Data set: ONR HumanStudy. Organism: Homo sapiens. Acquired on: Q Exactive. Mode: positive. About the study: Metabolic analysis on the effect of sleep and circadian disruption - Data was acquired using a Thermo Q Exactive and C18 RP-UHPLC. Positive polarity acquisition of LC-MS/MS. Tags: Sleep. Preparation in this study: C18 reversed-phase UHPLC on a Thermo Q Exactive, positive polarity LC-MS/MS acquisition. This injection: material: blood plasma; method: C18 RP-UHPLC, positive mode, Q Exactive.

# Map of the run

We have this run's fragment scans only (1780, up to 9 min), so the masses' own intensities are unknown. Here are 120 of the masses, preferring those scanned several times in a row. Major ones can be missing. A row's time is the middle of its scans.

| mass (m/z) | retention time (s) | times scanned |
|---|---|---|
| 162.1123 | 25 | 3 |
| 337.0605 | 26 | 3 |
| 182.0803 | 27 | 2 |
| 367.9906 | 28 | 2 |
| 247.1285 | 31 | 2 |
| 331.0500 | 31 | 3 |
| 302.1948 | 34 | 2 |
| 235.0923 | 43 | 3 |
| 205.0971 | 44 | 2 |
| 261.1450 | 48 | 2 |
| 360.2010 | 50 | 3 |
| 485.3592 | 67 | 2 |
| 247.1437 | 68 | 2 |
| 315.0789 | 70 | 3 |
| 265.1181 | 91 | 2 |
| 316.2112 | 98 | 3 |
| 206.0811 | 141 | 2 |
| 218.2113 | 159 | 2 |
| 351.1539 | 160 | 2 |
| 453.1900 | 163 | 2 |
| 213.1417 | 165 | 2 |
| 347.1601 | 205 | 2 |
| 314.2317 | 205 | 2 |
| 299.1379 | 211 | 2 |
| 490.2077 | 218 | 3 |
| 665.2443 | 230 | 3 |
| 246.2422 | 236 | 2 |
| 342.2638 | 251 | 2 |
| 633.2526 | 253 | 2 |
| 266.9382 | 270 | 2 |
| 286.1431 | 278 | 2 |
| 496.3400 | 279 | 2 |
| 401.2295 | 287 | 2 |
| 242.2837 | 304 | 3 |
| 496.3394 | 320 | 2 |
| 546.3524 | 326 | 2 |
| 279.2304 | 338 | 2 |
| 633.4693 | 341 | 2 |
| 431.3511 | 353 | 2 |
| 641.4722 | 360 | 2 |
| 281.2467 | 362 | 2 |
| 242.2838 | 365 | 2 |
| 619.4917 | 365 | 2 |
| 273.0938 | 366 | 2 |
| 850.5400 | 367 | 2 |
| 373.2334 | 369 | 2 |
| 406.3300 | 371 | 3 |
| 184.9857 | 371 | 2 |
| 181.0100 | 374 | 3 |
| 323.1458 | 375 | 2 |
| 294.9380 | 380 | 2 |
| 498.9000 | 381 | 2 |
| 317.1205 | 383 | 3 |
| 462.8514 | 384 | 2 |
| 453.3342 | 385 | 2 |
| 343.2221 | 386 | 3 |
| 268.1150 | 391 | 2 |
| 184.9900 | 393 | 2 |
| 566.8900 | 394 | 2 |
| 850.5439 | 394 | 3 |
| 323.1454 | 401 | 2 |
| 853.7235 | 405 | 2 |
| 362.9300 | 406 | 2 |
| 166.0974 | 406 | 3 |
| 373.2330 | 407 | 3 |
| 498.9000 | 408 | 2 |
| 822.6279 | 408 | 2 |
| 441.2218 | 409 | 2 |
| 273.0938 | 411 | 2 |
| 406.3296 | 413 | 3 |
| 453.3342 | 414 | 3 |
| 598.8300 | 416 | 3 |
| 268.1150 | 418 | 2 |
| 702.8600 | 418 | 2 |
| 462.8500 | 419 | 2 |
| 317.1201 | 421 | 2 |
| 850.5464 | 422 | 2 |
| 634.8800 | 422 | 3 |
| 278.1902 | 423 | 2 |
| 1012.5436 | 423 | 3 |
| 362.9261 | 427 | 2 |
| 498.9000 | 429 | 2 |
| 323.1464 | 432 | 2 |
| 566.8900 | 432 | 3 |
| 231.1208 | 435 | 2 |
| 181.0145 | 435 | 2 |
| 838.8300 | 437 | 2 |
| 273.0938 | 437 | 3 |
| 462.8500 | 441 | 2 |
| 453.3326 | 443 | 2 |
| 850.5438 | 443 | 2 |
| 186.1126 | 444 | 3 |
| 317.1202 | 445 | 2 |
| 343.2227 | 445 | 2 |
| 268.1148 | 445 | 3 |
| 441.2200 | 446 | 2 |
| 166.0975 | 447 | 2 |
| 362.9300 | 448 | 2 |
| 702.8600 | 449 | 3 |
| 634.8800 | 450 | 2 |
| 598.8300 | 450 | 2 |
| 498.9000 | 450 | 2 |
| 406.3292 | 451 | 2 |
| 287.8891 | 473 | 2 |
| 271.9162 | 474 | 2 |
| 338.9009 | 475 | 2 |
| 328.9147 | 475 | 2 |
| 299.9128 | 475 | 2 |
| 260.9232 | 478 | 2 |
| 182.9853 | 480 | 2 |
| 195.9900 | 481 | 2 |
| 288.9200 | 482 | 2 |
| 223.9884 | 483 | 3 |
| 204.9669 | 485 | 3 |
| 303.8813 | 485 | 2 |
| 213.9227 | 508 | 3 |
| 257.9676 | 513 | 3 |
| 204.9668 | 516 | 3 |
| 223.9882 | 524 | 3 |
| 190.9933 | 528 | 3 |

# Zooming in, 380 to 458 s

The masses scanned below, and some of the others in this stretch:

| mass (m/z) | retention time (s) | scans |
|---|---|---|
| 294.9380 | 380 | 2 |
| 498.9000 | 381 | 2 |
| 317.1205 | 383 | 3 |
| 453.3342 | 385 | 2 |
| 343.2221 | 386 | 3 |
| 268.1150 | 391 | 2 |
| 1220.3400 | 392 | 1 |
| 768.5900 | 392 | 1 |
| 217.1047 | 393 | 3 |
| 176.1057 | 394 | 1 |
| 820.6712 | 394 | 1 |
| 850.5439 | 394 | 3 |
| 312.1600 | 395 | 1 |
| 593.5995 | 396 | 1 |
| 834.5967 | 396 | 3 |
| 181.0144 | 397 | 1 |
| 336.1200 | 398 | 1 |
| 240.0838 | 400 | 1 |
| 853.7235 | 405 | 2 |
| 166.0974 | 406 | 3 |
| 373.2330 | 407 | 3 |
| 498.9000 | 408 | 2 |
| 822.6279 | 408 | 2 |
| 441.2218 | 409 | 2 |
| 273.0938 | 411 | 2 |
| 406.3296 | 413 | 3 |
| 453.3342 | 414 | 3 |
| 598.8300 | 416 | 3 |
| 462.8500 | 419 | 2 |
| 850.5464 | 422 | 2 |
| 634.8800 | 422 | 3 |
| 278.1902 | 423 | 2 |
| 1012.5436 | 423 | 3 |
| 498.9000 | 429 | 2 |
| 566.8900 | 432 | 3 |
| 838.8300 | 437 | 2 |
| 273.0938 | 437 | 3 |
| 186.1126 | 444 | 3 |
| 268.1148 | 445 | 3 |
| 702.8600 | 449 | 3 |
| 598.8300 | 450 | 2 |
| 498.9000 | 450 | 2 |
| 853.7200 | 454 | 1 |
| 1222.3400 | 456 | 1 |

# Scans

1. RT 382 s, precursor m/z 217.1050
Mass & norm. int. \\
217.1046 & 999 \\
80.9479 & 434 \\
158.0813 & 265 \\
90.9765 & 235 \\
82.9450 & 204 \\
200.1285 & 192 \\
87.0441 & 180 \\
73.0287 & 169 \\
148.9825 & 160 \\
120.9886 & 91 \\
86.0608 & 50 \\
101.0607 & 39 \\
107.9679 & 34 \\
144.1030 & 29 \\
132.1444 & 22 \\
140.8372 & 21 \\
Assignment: Small ions: 86.0608 C4H8NO+.

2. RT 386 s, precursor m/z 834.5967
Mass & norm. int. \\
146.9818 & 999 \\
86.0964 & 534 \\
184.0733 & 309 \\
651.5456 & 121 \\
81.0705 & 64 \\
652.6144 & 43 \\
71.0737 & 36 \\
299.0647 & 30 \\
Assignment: Peaks explained: 146.9818 C2H5NaO4P+, 86.0964 C5H12N+, 81.0705 C6H9+. Tentative composition C46H86NNaO8P+. (p = 0.63) Class: Glycerophospholipids.

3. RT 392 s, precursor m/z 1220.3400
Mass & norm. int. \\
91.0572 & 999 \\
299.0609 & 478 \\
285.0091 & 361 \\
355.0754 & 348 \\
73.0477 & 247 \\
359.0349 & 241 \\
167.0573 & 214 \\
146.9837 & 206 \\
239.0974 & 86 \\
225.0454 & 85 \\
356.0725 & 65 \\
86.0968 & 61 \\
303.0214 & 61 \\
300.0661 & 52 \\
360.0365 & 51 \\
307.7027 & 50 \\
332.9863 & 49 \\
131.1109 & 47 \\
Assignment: Reads as siloxane background ion. (p = 0.95)

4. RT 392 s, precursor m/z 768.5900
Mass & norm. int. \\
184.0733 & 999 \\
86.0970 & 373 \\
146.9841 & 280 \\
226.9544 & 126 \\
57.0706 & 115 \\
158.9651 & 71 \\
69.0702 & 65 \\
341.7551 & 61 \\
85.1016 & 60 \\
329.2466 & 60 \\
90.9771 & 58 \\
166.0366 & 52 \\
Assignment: Assigned product ions: 184.0733 C5H15NO4P+, 146.9841 C4H4O4P+, 86.0970 C5H12N+, 85.1016 C6H13+, 69.0702 C5H9+, 57.0706 C4H9+. Probably PC O-36:4, C44H82NO7P, as [M+H]+. (p = 0.77)

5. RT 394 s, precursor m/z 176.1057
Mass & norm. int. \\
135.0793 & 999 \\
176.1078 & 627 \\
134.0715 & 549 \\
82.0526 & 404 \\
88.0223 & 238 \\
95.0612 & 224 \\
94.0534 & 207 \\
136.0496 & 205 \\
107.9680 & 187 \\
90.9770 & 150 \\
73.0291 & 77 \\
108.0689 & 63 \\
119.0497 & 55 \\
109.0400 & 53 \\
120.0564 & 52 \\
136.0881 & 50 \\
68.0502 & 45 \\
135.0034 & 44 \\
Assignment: No confident match or formula.

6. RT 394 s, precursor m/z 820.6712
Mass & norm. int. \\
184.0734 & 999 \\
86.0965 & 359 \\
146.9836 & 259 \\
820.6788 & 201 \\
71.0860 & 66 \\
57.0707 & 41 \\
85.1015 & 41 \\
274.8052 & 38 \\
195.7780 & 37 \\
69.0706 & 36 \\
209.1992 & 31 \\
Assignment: Small ions: 86.0965 C5H12N+, 71.0860 C5H11+.

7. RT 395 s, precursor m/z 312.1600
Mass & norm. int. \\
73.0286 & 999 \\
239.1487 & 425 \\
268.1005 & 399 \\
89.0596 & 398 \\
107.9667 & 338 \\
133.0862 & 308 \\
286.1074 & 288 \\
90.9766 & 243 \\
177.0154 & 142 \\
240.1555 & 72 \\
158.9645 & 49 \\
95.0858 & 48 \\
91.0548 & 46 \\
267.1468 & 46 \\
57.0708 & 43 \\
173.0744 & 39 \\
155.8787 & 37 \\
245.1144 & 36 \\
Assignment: Small ions: 133.0862 C6H13O3+, 89.0596 C4H9O2+, 73.0286 C3H5O2+. Often a marker: 133.0862 (polyethylene glycol unit), 89.0596 (polyethylene glycol unit); isomers are possible.

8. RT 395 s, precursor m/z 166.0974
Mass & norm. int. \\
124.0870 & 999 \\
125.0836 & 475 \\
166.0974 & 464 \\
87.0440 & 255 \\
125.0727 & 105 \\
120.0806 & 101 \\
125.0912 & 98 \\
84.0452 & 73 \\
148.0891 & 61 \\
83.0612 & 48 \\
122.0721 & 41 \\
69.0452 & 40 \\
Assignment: Neutral losses: C2H2O to 124.0870. C8H12N3O+; most likely C8H11N3O as [M+H]+. No structure assigned. (p = 0.87).
Possible structures for C8H11N3O [M+H]+ (probability): 0.09 N-(2,5-dimethylpyrimidin-4-yl)acetamide, CC(=O)Nc1nc(C)ncc1C (in silico); 0.04 CC(=O)Nc1cnc(C)nc1C (in silico); 0.04 CC(=O)Nc1nc(C)cnc1C (in silico); 0.83 other

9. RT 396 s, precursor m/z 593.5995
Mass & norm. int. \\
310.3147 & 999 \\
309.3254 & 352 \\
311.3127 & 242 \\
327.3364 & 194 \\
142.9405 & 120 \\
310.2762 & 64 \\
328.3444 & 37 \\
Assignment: Ion formula C38H77N2O2+; adduct and structure open. This scan alone may not settle the call. Much of the strong signal is not assigned to this ion.

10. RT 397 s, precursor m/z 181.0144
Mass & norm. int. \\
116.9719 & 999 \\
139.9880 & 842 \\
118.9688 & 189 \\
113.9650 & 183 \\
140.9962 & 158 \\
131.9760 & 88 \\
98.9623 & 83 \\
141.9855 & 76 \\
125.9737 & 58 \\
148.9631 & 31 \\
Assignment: Reads as inorganic or metal-containing ion. (p = 0.80)

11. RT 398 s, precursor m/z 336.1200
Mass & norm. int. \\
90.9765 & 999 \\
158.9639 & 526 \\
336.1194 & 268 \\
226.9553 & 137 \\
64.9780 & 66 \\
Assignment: Ion formula C18H19NNaO4+; adduct and structure open. This ion alone may not settle the call. Much of the strong signal is not assigned to this ion.

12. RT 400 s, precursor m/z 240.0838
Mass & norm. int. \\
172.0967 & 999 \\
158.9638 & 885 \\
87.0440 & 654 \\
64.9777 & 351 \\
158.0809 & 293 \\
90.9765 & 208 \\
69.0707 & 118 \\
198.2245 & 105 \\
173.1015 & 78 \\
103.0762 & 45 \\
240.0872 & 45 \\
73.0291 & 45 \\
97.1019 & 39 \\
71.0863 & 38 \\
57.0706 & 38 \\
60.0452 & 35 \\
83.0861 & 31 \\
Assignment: Small ions: 87.0440 C4H7O2+, 69.0707 C5H9+.

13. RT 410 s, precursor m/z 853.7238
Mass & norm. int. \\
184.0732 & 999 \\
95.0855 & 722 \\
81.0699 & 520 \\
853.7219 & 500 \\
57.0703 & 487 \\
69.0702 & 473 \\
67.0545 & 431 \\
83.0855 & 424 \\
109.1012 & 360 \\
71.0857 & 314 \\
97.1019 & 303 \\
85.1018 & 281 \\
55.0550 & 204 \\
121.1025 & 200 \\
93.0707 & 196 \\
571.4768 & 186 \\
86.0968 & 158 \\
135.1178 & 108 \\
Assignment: Small ions: 95.0855 C7H11+, 81.0699 C6H9+, 69.0702 C5H9+, 67.0545 C5H7+, 57.0703 C4H9+.

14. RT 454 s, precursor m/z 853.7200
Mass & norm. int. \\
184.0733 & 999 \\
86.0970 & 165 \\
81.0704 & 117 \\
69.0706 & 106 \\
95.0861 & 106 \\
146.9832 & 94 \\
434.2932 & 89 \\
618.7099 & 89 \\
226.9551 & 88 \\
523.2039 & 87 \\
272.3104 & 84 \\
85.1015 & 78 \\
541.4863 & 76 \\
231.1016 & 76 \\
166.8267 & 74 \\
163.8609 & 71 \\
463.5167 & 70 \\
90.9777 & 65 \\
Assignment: Small ions: 95.0861 C7H11+, 86.0970 C5H12N+, 85.1015 C6H13+, 81.0704 C6H9+, 69.0706 C5H9+.

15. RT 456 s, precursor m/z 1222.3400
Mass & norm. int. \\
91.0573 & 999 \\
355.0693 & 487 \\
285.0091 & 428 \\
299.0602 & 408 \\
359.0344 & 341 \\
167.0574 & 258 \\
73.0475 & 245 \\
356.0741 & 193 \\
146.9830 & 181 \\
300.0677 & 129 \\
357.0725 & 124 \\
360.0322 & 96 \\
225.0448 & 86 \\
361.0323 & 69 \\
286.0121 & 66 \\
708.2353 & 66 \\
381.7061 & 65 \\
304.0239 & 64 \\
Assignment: Reads as siloxane background ion. (p = 0.95)

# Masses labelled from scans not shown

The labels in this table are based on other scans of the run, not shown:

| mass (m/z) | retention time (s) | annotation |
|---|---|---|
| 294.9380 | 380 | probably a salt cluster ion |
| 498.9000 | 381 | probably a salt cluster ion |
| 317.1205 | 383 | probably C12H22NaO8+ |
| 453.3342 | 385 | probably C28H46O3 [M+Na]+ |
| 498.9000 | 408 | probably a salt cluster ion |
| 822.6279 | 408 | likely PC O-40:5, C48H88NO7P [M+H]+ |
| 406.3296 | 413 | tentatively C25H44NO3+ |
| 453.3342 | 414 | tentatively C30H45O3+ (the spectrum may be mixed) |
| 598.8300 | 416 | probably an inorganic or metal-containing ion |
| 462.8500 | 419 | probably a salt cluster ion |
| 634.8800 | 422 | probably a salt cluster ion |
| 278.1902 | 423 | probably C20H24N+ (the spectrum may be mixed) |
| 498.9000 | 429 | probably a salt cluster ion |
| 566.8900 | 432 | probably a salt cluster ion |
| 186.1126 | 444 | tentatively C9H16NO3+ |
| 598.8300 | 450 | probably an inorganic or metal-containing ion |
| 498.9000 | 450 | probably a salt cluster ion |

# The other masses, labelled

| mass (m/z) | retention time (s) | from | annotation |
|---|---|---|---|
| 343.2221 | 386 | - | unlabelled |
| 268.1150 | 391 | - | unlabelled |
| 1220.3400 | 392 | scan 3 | probably a siloxane background ion |
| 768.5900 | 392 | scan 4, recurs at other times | likely PC O-36:4, C44H82NO7P [M+H]+ (perhaps background, or a peak's tail) |
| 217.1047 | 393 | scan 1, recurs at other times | unlabelled (perhaps background, or a peak's tail) |
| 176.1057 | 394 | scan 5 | unlabelled |
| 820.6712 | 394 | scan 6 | unlabelled |
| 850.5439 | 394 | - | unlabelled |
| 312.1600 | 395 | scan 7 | unlabelled |
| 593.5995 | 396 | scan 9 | probably C38H77N2O2+ (the spectrum may be mixed) |
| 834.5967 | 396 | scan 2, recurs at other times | tentatively C46H86NNaO8P+ (perhaps background, or a peak's tail) |
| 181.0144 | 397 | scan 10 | probably an inorganic or metal-containing ion |
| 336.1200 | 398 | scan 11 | probably C18H19NNaO4+ (the spectrum may be mixed) |
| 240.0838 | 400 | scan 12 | unlabelled |
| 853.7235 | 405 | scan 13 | unlabelled |
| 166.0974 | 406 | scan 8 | probably C8H11N3O [M+H]+ |
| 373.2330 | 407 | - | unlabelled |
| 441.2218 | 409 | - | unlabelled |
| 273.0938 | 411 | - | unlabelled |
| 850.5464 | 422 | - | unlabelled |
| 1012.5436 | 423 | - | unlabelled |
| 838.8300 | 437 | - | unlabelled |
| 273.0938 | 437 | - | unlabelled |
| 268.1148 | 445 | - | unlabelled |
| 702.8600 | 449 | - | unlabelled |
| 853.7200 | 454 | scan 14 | unlabelled |
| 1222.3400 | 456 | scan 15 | probably a siloxane background ion |